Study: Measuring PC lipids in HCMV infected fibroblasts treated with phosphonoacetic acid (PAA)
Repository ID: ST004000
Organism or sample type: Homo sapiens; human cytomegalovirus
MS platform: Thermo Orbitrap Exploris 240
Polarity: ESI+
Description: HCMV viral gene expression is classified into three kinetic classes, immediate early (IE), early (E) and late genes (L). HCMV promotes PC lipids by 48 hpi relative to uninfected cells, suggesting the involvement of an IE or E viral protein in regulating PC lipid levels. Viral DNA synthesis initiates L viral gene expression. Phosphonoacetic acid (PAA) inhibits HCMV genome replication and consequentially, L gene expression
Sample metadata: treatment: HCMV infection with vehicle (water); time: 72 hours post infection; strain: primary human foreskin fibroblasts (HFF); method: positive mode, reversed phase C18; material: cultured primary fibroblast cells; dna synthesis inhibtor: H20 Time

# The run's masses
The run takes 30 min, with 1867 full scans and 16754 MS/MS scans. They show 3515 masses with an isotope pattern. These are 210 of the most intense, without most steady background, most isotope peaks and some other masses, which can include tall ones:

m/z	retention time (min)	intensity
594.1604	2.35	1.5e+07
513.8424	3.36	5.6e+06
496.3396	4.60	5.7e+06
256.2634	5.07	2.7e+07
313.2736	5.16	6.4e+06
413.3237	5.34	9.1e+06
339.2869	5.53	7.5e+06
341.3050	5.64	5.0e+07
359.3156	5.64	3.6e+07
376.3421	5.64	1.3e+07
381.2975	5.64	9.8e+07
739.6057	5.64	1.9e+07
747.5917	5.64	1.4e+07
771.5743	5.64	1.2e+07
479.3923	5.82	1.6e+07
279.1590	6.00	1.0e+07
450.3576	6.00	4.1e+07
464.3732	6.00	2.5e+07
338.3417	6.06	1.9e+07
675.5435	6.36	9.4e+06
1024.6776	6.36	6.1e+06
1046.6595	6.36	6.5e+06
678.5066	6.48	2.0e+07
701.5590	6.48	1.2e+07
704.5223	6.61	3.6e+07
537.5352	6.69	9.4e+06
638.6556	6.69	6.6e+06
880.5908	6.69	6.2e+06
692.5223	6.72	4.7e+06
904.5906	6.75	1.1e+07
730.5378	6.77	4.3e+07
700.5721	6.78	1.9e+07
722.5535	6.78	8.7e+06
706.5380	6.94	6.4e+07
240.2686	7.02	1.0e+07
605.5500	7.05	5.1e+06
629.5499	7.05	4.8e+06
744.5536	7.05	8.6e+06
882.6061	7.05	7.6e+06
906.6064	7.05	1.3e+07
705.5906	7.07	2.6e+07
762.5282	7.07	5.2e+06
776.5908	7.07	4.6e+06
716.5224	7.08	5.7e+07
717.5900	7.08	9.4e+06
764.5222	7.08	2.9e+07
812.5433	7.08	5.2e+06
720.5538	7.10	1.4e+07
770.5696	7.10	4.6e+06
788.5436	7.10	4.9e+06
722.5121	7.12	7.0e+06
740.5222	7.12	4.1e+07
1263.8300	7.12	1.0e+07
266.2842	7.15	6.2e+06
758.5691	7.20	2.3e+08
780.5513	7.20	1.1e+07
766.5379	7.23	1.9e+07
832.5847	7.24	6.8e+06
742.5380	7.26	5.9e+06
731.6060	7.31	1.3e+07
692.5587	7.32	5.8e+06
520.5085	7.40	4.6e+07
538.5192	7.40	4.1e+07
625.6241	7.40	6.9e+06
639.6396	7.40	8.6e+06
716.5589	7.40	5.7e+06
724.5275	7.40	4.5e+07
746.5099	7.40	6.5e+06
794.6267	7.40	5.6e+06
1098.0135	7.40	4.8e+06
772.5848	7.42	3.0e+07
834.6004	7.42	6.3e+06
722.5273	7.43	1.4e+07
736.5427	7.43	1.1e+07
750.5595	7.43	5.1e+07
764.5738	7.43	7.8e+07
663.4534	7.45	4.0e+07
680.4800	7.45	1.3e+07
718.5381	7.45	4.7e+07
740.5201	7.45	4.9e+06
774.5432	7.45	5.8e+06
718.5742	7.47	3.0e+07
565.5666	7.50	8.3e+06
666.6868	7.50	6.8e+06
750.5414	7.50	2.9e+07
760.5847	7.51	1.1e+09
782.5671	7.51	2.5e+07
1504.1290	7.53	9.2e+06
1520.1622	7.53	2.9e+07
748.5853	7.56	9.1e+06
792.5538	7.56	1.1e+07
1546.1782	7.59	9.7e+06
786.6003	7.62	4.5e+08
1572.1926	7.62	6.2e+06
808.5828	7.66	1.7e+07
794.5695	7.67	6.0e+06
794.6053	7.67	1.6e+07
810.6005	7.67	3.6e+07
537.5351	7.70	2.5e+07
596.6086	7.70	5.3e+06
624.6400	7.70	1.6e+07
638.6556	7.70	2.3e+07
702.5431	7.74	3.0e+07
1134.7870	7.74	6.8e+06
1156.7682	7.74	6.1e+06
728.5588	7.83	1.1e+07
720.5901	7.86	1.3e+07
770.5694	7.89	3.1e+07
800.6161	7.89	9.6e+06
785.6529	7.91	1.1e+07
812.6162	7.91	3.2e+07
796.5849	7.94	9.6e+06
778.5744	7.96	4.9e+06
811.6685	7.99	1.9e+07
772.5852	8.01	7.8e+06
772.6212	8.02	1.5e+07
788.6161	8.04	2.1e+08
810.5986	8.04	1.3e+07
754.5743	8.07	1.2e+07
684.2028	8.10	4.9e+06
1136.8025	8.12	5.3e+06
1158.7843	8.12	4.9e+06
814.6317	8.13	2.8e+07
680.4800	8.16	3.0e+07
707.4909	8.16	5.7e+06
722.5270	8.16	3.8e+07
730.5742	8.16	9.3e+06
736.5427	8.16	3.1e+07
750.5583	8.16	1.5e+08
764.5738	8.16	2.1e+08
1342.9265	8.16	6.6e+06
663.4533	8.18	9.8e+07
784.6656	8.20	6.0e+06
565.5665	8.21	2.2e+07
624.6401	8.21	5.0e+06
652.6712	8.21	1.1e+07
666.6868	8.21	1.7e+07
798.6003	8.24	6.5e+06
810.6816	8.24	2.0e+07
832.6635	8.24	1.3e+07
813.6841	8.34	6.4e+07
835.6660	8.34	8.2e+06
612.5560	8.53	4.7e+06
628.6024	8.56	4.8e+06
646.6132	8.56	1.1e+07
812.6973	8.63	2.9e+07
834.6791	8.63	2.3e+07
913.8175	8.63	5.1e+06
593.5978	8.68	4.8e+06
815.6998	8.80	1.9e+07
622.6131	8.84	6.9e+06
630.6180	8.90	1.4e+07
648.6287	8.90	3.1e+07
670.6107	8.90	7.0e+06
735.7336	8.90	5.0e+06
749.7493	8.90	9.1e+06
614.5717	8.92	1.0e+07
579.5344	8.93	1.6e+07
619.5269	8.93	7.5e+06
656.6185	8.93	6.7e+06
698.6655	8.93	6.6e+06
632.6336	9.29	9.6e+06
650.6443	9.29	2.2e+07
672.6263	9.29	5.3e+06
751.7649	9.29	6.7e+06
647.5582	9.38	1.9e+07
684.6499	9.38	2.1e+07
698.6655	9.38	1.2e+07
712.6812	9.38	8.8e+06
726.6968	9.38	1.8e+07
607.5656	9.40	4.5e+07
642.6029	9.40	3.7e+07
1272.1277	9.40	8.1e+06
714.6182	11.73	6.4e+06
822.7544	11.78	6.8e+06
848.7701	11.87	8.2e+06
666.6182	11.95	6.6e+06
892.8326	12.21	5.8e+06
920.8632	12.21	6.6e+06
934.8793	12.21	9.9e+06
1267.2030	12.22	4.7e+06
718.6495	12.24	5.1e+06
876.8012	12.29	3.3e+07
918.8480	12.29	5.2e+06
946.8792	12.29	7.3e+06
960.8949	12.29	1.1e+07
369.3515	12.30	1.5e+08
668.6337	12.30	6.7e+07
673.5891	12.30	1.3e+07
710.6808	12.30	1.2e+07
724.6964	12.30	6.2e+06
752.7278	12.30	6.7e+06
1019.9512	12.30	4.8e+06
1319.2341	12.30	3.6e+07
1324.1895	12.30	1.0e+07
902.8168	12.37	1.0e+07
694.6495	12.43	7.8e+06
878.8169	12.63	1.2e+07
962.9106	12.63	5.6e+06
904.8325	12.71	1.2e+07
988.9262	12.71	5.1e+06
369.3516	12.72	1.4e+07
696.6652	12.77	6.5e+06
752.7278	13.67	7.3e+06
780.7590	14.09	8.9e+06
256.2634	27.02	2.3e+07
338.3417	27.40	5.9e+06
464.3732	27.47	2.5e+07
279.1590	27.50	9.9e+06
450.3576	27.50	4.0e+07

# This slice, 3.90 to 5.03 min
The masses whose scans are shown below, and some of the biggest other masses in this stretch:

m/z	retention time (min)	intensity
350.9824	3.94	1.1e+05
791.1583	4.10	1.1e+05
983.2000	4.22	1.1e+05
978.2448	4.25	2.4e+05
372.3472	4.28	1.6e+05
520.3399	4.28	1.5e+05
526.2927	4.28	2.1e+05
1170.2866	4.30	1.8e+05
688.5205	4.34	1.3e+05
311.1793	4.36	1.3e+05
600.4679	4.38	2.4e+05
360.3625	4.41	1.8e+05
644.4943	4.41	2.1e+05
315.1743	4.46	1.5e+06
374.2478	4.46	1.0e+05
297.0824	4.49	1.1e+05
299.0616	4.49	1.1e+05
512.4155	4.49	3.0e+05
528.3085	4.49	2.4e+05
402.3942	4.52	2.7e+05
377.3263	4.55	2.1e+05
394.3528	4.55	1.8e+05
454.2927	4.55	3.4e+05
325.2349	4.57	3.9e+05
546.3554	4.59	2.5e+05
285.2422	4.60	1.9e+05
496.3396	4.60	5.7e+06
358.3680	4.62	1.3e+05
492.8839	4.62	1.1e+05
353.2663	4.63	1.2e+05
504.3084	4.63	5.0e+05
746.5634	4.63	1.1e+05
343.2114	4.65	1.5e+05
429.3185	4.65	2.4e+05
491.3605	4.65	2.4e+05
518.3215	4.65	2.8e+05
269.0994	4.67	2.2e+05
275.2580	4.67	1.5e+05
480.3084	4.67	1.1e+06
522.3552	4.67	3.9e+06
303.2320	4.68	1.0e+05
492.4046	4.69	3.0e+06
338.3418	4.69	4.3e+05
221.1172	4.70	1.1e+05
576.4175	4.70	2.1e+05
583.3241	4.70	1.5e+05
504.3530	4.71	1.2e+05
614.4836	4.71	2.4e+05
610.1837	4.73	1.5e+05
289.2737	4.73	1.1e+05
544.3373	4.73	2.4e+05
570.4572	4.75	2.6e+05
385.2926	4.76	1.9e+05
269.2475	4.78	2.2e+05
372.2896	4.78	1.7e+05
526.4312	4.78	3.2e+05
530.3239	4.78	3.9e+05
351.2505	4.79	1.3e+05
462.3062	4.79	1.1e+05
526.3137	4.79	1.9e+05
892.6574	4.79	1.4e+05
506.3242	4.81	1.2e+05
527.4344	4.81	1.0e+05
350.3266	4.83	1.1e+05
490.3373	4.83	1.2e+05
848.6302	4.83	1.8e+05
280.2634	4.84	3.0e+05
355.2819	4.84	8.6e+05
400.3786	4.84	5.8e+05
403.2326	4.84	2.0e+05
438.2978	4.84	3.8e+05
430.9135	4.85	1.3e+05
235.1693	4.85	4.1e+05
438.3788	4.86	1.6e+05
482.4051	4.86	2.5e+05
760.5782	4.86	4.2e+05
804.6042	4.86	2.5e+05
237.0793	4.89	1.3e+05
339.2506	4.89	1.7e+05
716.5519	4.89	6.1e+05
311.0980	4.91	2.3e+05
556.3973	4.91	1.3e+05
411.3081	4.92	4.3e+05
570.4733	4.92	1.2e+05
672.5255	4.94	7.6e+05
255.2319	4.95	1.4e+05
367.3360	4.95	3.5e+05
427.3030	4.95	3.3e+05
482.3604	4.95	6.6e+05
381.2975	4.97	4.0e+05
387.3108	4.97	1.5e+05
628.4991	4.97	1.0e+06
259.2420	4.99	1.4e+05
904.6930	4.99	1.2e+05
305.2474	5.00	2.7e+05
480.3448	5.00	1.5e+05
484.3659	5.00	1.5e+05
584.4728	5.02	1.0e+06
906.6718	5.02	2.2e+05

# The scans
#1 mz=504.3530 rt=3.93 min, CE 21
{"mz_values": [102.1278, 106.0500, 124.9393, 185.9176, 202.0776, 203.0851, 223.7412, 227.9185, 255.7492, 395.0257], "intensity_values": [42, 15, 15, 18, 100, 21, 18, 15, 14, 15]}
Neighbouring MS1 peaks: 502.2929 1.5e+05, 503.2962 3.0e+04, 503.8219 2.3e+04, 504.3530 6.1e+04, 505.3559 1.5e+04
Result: No formula scored well. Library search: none.

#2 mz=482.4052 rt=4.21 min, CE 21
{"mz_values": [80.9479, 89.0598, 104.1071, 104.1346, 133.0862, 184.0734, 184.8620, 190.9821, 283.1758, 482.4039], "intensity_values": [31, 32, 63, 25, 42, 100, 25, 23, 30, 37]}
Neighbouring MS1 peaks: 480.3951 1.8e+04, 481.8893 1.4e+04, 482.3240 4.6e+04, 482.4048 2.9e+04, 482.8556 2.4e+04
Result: No formula scored well. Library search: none. The spectrum may be mixed.

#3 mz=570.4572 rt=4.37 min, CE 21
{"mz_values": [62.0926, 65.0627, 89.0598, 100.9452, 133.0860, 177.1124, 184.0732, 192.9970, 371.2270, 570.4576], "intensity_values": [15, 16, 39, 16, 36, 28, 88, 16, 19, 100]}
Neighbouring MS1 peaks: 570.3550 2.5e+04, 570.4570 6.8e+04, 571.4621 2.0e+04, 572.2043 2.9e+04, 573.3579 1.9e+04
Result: No formula scored well. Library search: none.

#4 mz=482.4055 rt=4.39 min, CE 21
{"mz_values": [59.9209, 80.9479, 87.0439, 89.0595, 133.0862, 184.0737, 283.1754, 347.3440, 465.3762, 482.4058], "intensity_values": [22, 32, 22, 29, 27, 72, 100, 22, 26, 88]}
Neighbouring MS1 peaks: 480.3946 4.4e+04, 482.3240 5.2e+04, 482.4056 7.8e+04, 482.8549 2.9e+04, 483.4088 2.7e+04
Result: No formula scored well. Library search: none. The spectrum may be mixed.

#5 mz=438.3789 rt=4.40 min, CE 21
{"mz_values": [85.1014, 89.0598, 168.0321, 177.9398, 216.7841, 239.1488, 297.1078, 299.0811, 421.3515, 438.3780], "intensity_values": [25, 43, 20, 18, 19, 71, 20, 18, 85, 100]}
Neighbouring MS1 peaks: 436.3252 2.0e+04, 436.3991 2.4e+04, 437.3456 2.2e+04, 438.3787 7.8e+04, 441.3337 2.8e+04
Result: Tentative composition C23H52NO6+. Estimated probability 0.57.
Assigned peaks:
85.1014 = C6H13+
239.1488 = C10H23O6+
421.3515 = C23H49O6+ loss of NH3
438.3780 = precursor
Structure candidates for C23H48O6 [M+NH4]+, most likely first:
2-[2-[2-[2-(2-tridecoxyethoxy)ethoxy]ethoxy]ethoxy]ethanol, CCCCCCCCCCCCCOCCOCCOCCOCCOCCO (20%)
CC(C)CC(C)CCCC(C)CCOCCOCCOCCOCCOCCO (3%)
something else (77%)

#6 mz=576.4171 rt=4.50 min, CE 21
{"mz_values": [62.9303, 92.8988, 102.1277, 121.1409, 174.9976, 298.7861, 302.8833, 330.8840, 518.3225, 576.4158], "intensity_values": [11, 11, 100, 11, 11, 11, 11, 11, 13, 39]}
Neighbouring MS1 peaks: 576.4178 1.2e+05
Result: No formula scored well. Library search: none.

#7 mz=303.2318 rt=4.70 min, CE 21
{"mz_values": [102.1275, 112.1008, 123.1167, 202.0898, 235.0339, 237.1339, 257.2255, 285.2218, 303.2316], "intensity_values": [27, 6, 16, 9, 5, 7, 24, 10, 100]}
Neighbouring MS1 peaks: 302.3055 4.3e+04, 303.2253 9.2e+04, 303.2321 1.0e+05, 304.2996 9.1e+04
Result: Ion formula C20H31O2+; adduct and structure open.

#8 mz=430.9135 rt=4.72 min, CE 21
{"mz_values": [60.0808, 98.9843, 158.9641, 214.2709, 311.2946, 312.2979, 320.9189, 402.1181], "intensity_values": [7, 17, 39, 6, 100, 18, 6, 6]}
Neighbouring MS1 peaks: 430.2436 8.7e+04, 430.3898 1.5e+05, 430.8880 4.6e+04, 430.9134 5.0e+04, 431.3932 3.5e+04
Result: Reads as salt cluster ion. A better scan would help confirm this. Estimated probability 0.78. The spectrum may be mixed.

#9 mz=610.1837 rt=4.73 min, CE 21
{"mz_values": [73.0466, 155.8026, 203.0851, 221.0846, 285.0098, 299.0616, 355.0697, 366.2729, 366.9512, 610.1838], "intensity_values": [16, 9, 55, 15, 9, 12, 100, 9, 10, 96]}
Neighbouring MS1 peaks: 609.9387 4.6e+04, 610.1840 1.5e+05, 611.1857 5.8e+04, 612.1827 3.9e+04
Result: Reads as siloxane background ion. Estimated probability 0.95.

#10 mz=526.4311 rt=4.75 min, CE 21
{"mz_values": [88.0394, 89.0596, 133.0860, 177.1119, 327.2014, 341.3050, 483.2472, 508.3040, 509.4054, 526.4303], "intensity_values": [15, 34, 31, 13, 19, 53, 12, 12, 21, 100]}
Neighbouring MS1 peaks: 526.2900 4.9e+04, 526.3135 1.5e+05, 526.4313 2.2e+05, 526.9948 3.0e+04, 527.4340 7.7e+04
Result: Tentative composition C27H60NO8+. Estimated probability 0.81. The spectrum may be mixed.
Assigned peaks:
327.2014 = C14H31O8+
509.4054 = C27H57O8+ loss of NH3
526.4303 = precursor

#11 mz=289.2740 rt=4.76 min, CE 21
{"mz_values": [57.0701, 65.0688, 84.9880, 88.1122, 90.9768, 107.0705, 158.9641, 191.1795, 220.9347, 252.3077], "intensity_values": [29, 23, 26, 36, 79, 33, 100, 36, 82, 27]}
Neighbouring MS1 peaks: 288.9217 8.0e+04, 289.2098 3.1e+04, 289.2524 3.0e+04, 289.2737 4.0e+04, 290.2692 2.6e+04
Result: Tentative composition C17H37O3+. The call may need more than this one scan. The spectrum may be mixed.

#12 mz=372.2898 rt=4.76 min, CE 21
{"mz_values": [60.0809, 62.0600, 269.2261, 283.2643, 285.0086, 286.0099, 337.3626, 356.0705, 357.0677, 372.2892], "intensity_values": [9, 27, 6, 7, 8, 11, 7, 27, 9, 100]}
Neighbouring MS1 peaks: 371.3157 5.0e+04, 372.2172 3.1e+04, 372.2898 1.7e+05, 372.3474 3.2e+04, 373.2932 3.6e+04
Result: Level 3: NAE 22:6 | C24H37NO2 | [M+H]+.
Assigned peaks:
62.0600 = C2H8NO+
269.2261 = C20H29+
372.2892 = precursor

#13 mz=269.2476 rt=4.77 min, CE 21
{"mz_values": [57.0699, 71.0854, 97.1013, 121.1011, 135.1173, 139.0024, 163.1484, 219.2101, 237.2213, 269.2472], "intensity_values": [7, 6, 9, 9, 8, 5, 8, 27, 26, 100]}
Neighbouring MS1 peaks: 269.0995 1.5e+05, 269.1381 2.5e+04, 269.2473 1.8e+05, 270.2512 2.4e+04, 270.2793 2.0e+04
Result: Tentatively the lipid FA 16:1 methyl ester (C17H32O2, [M+H]+). Estimated probability 0.52.
Assigned peaks:
57.0699 = C4H9+
71.0854 = C5H11+
97.1013 = C7H13+
121.1011 = C9H13+
135.1173 = C10H15+
219.2101 = C16H27+
237.2213 = C16H29O+ loss of CH4O
269.2472 = precursor

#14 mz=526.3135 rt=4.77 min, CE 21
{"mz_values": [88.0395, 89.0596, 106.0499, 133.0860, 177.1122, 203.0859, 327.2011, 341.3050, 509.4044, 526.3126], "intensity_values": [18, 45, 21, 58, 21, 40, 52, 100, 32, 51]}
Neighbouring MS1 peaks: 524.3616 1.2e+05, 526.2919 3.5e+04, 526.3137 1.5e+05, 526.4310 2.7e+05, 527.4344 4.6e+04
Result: Probably LPS 18:0, C24H48NO9P, as [M+H]+. Estimated probability 0.86. The spectrum may be mixed.
Assigned peaks:
88.0395 = C3H6NO2+
89.0596 = C4H9O2+
106.0499 = C3H8NO3+
133.0860 = C6H13O3+
177.1122 = C8H17O4+
203.0859 = C16H11+
341.3050 = C21H41O3+
526.3126 = precursor

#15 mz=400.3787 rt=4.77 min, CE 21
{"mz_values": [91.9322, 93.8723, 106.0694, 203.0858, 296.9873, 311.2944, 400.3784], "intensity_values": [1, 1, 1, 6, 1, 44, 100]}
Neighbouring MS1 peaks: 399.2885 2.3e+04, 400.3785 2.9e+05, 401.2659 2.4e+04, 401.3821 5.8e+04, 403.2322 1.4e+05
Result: Ion formula C24H50NO3+; adduct and structure open. Estimated probability 0.94.
Assigned peaks:
311.2944 = C20H39O2+ loss of C4H11NO
400.3784 = precursor

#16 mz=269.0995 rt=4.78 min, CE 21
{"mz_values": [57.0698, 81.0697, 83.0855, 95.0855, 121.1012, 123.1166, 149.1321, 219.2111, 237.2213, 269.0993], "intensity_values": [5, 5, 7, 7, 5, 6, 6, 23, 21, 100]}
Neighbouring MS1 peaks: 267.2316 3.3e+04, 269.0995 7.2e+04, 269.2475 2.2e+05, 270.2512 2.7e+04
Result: Tentative composition C17H17OS+. The call may need more than this one scan. The spectrum may be mixed.

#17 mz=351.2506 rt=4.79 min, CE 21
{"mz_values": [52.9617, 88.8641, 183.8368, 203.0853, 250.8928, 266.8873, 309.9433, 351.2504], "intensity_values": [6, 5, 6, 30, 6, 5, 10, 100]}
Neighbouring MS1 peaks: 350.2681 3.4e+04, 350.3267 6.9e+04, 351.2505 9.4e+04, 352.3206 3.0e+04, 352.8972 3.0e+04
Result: Tentative composition C19H36NaO4+. This ion alone may not settle the call.

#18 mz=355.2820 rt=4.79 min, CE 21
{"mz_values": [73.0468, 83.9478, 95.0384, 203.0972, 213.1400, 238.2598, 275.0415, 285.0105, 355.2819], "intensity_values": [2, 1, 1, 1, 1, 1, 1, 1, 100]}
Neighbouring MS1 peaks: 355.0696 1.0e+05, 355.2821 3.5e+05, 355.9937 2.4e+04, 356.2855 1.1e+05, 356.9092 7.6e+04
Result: Reads as siloxane background ion. A better scan would help confirm this. Estimated probability 0.93.

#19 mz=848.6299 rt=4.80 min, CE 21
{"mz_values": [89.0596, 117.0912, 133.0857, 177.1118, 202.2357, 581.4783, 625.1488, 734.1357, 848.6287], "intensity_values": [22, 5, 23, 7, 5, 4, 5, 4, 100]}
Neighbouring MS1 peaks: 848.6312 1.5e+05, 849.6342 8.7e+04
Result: Ion C42H90NO15+, likely [M+NH4]+ of C42H86O15; structure open. Estimated probability 0.75. Class: Organooxygen compounds.
Assigned peaks:
89.0596 = C4H9O2+
117.0912 = C6H13O2+
133.0857 = C6H13O3+
177.1118 = C8H17O4+
848.6287 = precursor
Structure candidates for C42H86O15 [M+NH4]+, most likely first:
CCCCCCCCCCCCCCOCCOCCOCCOCCOCCOCCOCCOCCOCCOCCOCCOCCOCCOCCO (47%)
something else (53%)

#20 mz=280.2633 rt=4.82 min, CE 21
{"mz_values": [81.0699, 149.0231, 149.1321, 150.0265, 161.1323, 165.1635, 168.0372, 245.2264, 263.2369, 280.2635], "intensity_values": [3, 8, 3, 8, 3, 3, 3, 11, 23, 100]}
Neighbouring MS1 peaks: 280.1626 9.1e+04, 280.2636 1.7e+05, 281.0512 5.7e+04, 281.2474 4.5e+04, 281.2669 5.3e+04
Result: Ion formula C18H34NO+; adduct and structure open. Estimated probability 0.96.
Assigned peaks:
81.0699 = C6H9+
149.1321 = C11H17+
165.1635 = C12H21+
245.2264 = C18H29+ loss of H2O + NH3
263.2369 = C18H31O+ loss of NH3
280.2635 = precursor

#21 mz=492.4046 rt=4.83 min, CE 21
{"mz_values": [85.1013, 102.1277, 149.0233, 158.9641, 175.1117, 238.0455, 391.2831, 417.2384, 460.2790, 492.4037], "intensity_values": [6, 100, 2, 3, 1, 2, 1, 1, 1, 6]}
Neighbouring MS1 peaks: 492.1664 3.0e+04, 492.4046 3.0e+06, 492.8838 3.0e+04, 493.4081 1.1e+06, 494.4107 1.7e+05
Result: Tentatively CCCCCCNC(=O)CCC(C)C1CCC2C3C(O)CC4CC(O)CCC4(C)C3CC(O)C12C (C30H53NO4, [M+H]+). Estimated probability 0.51.
Assigned peaks:
85.1013 = C6H13+
102.1277 = C6H16N+
492.4037 = precursor
Structure candidates for C30H53NO4 [M+H]+, most likely first:
CCCCCCNC(=O)CCC(C)C1CCC2C3C(O)CC4CC(O)CCC4(C)C3CC(O)C12C (51%)
CCCCCCNC(=O)CCC(C)C1CCC2C3C(O)C(O)C4CC(O)CCC4(C)C3CCC12C (in silico) (4%)
something else (45%)

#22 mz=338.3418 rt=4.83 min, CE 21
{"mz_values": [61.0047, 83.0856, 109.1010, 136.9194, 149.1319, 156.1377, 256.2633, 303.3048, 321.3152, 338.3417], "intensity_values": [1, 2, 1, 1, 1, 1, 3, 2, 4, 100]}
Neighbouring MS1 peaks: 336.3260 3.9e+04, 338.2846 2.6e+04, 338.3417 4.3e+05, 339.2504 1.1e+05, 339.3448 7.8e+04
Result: Tentatively the lipid FA 22:1 amide (C22H43NO, [M+H]+). Estimated probability 0.69.
Assigned peaks:
83.0856 = C6H11+
109.1010 = C8H13+
149.1319 = C11H17+
156.1377 = C9H18NO+
256.2633 = C16H34NO+ loss of C6H10
303.3048 = C22H39+ loss of H2O + NH3
321.3152 = C22H41O+ loss of NH3
338.3417 = precursor

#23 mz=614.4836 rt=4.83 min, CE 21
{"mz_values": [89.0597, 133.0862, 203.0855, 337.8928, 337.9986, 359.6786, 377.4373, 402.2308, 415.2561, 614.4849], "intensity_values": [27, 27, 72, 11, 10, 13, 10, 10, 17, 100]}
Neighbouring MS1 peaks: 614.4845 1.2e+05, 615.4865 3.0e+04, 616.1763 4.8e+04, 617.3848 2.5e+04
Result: Tentative composition C31H68NO10+.

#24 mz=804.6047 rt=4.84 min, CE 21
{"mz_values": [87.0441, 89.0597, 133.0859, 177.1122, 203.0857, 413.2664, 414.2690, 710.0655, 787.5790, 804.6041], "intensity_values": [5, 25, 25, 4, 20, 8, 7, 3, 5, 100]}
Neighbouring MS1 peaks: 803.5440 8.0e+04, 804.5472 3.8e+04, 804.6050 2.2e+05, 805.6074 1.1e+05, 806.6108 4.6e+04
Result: Mass differences fit NH3 to 787.5790. No formula scored well. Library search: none.

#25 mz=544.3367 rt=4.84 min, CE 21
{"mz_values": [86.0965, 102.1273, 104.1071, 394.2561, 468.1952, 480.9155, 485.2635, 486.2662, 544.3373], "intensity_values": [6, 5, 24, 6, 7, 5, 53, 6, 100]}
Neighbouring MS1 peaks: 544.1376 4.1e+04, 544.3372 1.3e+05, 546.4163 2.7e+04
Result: Ion C26H52NNaO7P+, likely [M+Na]+ of C26H52NO7P; structure open. Estimated probability 0.83. Class: Glycerophospholipids.
Assigned peaks:
86.0965 = C5H12N+
102.1273 = C6H16N+
104.1071 = C5H14NO+
485.2635 = C23H43NaO7P+ loss of C3H9N
544.3373 = precursor

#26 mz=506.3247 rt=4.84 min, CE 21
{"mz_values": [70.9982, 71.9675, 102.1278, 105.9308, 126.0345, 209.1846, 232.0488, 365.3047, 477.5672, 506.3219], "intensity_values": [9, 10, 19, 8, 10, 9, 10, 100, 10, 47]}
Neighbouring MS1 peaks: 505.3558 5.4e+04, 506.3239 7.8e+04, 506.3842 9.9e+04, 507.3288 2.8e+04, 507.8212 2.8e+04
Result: Probably LPE 20:2, C25H48NO7P, as [M+H]+. A better scan would help confirm this. Estimated probability 0.76. The spectrum may be mixed.
Assigned peaks:
102.1278 = C6H16N+
365.3047 = C23H41O3+
506.3219 = precursor

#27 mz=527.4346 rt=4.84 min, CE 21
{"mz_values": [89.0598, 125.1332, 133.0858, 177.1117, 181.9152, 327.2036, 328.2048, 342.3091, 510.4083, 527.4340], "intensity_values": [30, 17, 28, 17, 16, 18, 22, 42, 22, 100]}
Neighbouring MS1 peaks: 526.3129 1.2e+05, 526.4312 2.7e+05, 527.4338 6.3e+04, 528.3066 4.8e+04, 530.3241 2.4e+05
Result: Tentative composition C27H60NO8+. The selected precursor is its M+1 isotope peak.

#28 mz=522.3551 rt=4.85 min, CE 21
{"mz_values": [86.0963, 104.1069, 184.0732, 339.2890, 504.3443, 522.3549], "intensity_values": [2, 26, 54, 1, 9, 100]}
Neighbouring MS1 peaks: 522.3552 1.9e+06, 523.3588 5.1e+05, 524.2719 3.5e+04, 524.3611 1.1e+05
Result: Elutes with scan 25, and the two masses fit one molecule, C26H52NO7P, as [M+Na]+ there and [M+H]+ here. LPC 18:1, C26H52NO7P, [M+H]+; lysophosphatidylcholine by its class-specific fragments.
Assigned peaks:
104.1069 = C5H14NO+
184.0732 = C5H15NO4P+
504.3443 = C26H51NO6P+ loss of H2O
522.3549 = precursor

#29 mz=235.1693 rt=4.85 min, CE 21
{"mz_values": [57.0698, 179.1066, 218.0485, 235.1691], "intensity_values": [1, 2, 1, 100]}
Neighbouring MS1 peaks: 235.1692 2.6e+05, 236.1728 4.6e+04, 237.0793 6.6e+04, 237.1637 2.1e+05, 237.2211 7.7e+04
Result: Tentatively 3,5-Ditert-butyl-4-hydroxybenzaldehyde, CC(C)(C)c1cc(C=O)cc(C(C)(C)C)c1O or a related isomer (C15H22O2, [M+H]+). Estimated probability 0.52.
Assigned peaks:
57.0698 = C4H9+
179.1066 = C11H15O2+ loss of C4H8
235.1691 = precursor
Structure candidates for C15H22O2 [M+H]+, most likely first:
3,5-Ditert-butyl-4-hydroxybenzaldehyde, CC(C)(C)c1cc(C=O)cc(C(C)(C)C)c1O (41%)
3,5-Di-tert-butylsalicylaldehyde, CC(C)(C)c1cc(C=O)c(O)c(C(C)(C)C)c1 (23%)
something else (36%)

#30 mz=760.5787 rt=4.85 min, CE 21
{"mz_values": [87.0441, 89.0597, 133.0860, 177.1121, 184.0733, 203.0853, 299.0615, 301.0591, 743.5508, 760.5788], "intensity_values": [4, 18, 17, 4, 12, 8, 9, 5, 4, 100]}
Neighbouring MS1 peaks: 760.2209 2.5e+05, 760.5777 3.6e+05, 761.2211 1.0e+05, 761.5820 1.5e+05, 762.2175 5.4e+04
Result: Mass differences fit NH3 to 743.5508. No formula scored well. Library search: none.

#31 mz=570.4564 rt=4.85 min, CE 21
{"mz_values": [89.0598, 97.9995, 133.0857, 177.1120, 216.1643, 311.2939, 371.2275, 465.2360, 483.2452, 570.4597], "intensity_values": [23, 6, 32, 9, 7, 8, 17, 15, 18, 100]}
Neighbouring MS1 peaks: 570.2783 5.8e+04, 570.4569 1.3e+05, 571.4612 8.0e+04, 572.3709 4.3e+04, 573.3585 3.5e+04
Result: Ion C29H64NO9+, likely [M+NH4]+ of C29H60O9; structure open. A better scan would help confirm this. Estimated probability 0.80.
Assigned peaks:
89.0598 = C4H9O2+
97.9995 = C4H2O3+•
133.0857 = C6H13O3+
177.1120 = C8H17O4+
311.2939 = C20H39O2+
371.2275 = C16H35O9+
570.4597 = precursor
Structure candidates for C29H60O9 [M+NH4]+, most likely first:
CCCCCCCCCCCCCOCCOCCOCCOCCOCCOCCOCCOCCO (31%)
CCCCCCCCCCCC(C)OCCOCCOCCOCCOCCOCCOCCOCCO (11%)
CC(C)CCCCCCCCCCOCCOCCOCCOCCOCCOCCOCCOCCO (3%)
something else (55%)

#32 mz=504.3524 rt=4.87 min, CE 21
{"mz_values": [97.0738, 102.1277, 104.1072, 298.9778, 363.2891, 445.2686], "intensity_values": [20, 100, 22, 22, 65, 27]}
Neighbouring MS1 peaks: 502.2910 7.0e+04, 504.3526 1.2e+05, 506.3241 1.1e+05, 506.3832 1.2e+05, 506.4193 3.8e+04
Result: No formula scored well. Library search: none.

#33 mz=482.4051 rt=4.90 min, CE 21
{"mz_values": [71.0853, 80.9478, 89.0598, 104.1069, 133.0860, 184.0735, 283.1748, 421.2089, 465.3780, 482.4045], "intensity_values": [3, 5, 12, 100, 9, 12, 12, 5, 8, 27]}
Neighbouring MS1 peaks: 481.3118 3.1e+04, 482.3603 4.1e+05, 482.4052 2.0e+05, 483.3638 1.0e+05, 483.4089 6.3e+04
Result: Tentative composition C25H56NO7+. Estimated probability 0.75. The spectrum may be mixed.
Assigned peaks:
283.1748 = C12H27O7+
465.3780 = C25H53O7+ loss of NH3
482.4045 = precursor

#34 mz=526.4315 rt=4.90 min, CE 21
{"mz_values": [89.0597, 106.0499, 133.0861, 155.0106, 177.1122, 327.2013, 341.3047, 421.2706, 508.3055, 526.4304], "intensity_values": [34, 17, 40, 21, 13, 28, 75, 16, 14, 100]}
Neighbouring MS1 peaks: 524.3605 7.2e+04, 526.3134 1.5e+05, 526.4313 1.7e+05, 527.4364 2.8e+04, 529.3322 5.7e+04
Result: Tentative composition C27H60NO8+.

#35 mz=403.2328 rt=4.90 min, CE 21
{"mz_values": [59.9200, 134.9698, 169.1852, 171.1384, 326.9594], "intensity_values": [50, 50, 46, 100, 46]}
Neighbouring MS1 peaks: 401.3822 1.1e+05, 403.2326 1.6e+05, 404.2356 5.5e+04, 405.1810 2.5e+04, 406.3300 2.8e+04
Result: Tentative composition C20H35O8+. Much of the strong signal is not assigned to this ion.

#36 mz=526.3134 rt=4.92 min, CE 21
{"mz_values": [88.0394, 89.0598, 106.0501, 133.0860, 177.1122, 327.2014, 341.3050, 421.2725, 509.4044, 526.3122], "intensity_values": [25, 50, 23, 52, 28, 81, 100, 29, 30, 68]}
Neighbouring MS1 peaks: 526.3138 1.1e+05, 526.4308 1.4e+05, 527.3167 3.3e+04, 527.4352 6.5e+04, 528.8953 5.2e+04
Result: Probably LPS 18:0, C24H48NO9P, as [M+H]+. Estimated probability 0.88. The spectrum may be mixed.
Assigned peaks:
88.0394 = C3H6NO2+
89.0598 = C4H9O2+
106.0501 = C3H8NO3+
133.0860 = C6H13O3+
177.1122 = C8H17O4+
341.3050 = C21H41O3+
421.2725 = C21H42O6P+
526.3122 = precursor

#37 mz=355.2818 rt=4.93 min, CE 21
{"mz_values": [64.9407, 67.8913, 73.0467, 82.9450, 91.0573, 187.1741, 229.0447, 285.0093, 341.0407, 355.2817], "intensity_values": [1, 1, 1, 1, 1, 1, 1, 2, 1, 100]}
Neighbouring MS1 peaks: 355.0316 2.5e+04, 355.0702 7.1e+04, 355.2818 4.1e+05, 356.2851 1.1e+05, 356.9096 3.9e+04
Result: Reads as siloxane background ion. A better scan would help confirm this. Estimated probability 0.93.

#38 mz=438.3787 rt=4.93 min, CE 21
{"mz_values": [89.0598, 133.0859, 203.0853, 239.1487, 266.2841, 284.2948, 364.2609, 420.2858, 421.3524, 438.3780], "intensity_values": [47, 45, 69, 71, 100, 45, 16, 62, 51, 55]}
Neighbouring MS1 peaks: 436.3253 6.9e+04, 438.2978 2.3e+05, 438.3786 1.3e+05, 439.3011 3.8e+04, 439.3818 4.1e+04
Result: Ion formula C23H52NO6+; adduct and structure open. A better scan would help confirm this. The spectrum may be mixed.

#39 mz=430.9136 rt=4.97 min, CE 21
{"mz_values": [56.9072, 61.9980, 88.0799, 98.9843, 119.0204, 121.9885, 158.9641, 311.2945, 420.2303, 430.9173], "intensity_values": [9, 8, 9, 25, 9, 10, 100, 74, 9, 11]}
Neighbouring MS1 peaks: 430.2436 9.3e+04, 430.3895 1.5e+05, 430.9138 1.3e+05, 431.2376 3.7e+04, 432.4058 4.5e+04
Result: Reads as salt cluster ion. Estimated probability 0.80. The spectrum may be mixed.

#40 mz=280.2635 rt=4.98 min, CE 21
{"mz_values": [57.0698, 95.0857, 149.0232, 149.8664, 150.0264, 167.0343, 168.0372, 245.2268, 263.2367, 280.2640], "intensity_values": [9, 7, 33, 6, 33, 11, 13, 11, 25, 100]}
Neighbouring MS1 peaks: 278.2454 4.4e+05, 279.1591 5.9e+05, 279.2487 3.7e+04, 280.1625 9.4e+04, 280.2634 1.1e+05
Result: Ion formula C18H34NO+; adduct and structure open. A better scan would help confirm this.

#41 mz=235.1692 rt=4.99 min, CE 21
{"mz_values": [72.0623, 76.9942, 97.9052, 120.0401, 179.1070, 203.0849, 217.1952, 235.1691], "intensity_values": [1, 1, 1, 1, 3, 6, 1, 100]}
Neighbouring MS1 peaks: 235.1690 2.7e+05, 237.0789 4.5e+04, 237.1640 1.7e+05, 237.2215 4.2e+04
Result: Tentative composition C15H23O2+.

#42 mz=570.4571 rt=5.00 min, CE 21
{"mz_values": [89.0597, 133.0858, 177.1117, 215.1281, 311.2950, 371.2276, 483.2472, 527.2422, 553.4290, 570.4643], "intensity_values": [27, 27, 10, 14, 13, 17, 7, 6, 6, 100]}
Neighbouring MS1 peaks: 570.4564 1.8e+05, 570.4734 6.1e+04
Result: No formula scored well. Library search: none.

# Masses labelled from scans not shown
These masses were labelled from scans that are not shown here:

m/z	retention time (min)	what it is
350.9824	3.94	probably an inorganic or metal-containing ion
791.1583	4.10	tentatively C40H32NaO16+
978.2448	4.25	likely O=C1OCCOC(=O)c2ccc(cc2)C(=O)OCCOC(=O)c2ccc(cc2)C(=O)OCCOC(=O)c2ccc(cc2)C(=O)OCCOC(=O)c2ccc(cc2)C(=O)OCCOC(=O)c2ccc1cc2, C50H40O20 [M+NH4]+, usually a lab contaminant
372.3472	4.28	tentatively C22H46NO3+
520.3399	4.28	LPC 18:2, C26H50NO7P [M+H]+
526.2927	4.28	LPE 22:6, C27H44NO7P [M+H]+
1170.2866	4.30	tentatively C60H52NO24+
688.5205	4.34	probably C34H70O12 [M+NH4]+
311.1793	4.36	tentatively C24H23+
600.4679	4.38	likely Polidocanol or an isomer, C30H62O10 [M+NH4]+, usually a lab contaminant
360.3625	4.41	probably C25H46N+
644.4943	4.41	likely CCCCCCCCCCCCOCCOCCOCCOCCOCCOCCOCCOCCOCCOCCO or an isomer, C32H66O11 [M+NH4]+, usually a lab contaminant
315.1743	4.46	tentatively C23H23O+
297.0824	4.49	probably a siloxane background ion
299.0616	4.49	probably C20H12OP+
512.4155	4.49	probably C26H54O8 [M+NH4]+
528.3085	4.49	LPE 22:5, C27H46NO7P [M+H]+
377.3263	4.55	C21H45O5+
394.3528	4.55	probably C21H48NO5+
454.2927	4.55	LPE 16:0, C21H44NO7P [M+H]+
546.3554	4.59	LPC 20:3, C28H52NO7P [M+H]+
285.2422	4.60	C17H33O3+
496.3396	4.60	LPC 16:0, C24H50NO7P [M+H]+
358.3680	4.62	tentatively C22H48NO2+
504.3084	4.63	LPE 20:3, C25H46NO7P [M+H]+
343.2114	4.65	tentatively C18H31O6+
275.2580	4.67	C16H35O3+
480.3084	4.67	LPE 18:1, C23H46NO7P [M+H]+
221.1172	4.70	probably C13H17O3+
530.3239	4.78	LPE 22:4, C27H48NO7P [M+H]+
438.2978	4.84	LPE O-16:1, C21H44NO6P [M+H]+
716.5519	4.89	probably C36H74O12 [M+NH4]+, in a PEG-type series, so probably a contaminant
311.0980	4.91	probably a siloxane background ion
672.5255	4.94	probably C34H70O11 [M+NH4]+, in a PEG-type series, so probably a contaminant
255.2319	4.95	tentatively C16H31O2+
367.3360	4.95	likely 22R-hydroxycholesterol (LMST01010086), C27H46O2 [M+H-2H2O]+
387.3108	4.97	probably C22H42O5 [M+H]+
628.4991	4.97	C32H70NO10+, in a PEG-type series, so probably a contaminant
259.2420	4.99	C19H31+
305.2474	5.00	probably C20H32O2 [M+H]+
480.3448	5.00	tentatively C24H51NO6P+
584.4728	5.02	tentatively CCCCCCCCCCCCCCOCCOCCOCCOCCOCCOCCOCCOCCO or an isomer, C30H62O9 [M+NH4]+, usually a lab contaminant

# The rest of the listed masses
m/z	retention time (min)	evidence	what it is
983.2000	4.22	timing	probably [M+Na]+ of the molecule that gives 978.2448 (C50H40O20), usually a lab contaminant
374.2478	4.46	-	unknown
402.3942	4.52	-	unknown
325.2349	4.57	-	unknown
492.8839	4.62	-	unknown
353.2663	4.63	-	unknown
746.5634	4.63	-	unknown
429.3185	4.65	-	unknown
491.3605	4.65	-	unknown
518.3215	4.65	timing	probably [M+Na]+ of the molecule that gives 496.3396 (LPC 16:0)
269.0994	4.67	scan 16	tentatively C17H17OS+ (the spectrum may be mixed)
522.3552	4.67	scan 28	LPC 18:1, C26H52NO7P [M+H]+
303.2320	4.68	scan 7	probably C20H31O2+
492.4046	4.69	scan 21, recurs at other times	tentatively CCCCCCNC(=O)CCC(C)C1CCC2C3C(O)CC4CC(O)CCC4(C)C3CC(O)C12C, C30H53NO4 [M+H]+ (perhaps background, or a peak's tail)
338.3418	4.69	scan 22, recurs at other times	tentatively FA 22:1 amide, C22H43NO [M+H]+, usually a lab contaminant (perhaps background, or a peak's tail)
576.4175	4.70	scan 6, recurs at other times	unknown (perhaps background, or a peak's tail)
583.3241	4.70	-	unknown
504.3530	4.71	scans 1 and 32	unknown
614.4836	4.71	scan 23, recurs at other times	tentatively C31H68NO10+ (perhaps background, or a peak's tail)
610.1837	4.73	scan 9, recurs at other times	probably a siloxane background ion (perhaps background, or a peak's tail)
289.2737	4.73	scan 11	tentatively C17H37O3+ (the spectrum may be mixed)
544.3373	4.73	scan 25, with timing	probably [M+Na]+ of the molecule that gives 522.3552 (LPC 18:1)
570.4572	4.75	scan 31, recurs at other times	probably C29H60O9 [M+NH4]+ (perhaps background, or a peak's tail)
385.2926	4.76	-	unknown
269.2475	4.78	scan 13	tentatively FA 16:1 methyl ester, C17H32O2 [M+H]+
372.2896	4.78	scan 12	NAE 22:6, C24H37NO2 [M+H]+
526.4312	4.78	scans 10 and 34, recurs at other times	tentatively C27H60NO8+ (the spectrum may be mixed) (perhaps background, or a peak's tail)
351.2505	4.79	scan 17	tentatively C19H36NaO4+
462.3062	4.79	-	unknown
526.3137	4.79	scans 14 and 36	likely LPS 18:0, C24H48NO9P [M+H]+ (the spectrum may be mixed)
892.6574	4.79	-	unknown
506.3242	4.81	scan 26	likely LPE 20:2, C25H48NO7P [M+H]+ (the spectrum may be mixed)
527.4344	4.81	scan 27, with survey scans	probably an isotope peak of 526.4312
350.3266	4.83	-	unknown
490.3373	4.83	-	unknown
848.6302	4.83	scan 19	probably C42H86O15 [M+NH4]+
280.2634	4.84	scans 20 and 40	C18H34NO+
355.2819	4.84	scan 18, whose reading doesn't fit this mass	unknown
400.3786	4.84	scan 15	C24H50NO3+
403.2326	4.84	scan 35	tentatively C20H35O8+ (the spectrum may be mixed)
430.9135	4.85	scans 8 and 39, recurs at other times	probably a salt cluster ion (perhaps background, or a peak's tail)
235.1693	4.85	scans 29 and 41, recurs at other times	tentatively 3,5-Ditert-butyl-4-hydroxybenzaldehyde or an isomer, C15H22O2 [M+H]+, usually a lab contaminant (perhaps background, or a peak's tail)
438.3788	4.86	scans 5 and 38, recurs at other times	tentatively C23H52NO6+ (perhaps background, or a peak's tail)
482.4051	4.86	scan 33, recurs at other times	tentatively C25H56NO7+ (the spectrum may be mixed) (perhaps background, or a peak's tail)
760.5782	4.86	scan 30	unknown
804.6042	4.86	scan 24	unknown
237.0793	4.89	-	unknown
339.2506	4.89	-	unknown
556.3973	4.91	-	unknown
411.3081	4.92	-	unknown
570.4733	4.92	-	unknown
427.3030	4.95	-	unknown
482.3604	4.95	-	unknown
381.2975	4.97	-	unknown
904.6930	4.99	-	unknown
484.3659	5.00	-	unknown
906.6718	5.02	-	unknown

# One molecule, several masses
- At 4.25 min, 2 masses probably come from one molecule, likely O=C1OCCOC(=O)c2ccc(cc2)C(=O)OCCOC(=O)c2ccc(cc2)C(=O)OCCOC(=O)c2ccc(cc2)C(=O)OCCOC(=O)c2ccc(cc2)C(=O)OCCOC(=O)c2ccc1cc2 (C50H40O20), usually a lab contaminant: 978.2448 [M+NH4]+ and 983.2000 [M+Na]+.
- At 4.60 min, 2 masses probably come from one molecule, LPC 16:0 (C24H50NO7P): 496.3396 [M+H]+ and 518.3215 [M+Na]+.
- At 4.67 min, 2 masses probably come from one molecule, LPC 18:1 (C26H52NO7P): 522.3552 [M+H]+ and 544.3373 [M+Na]+.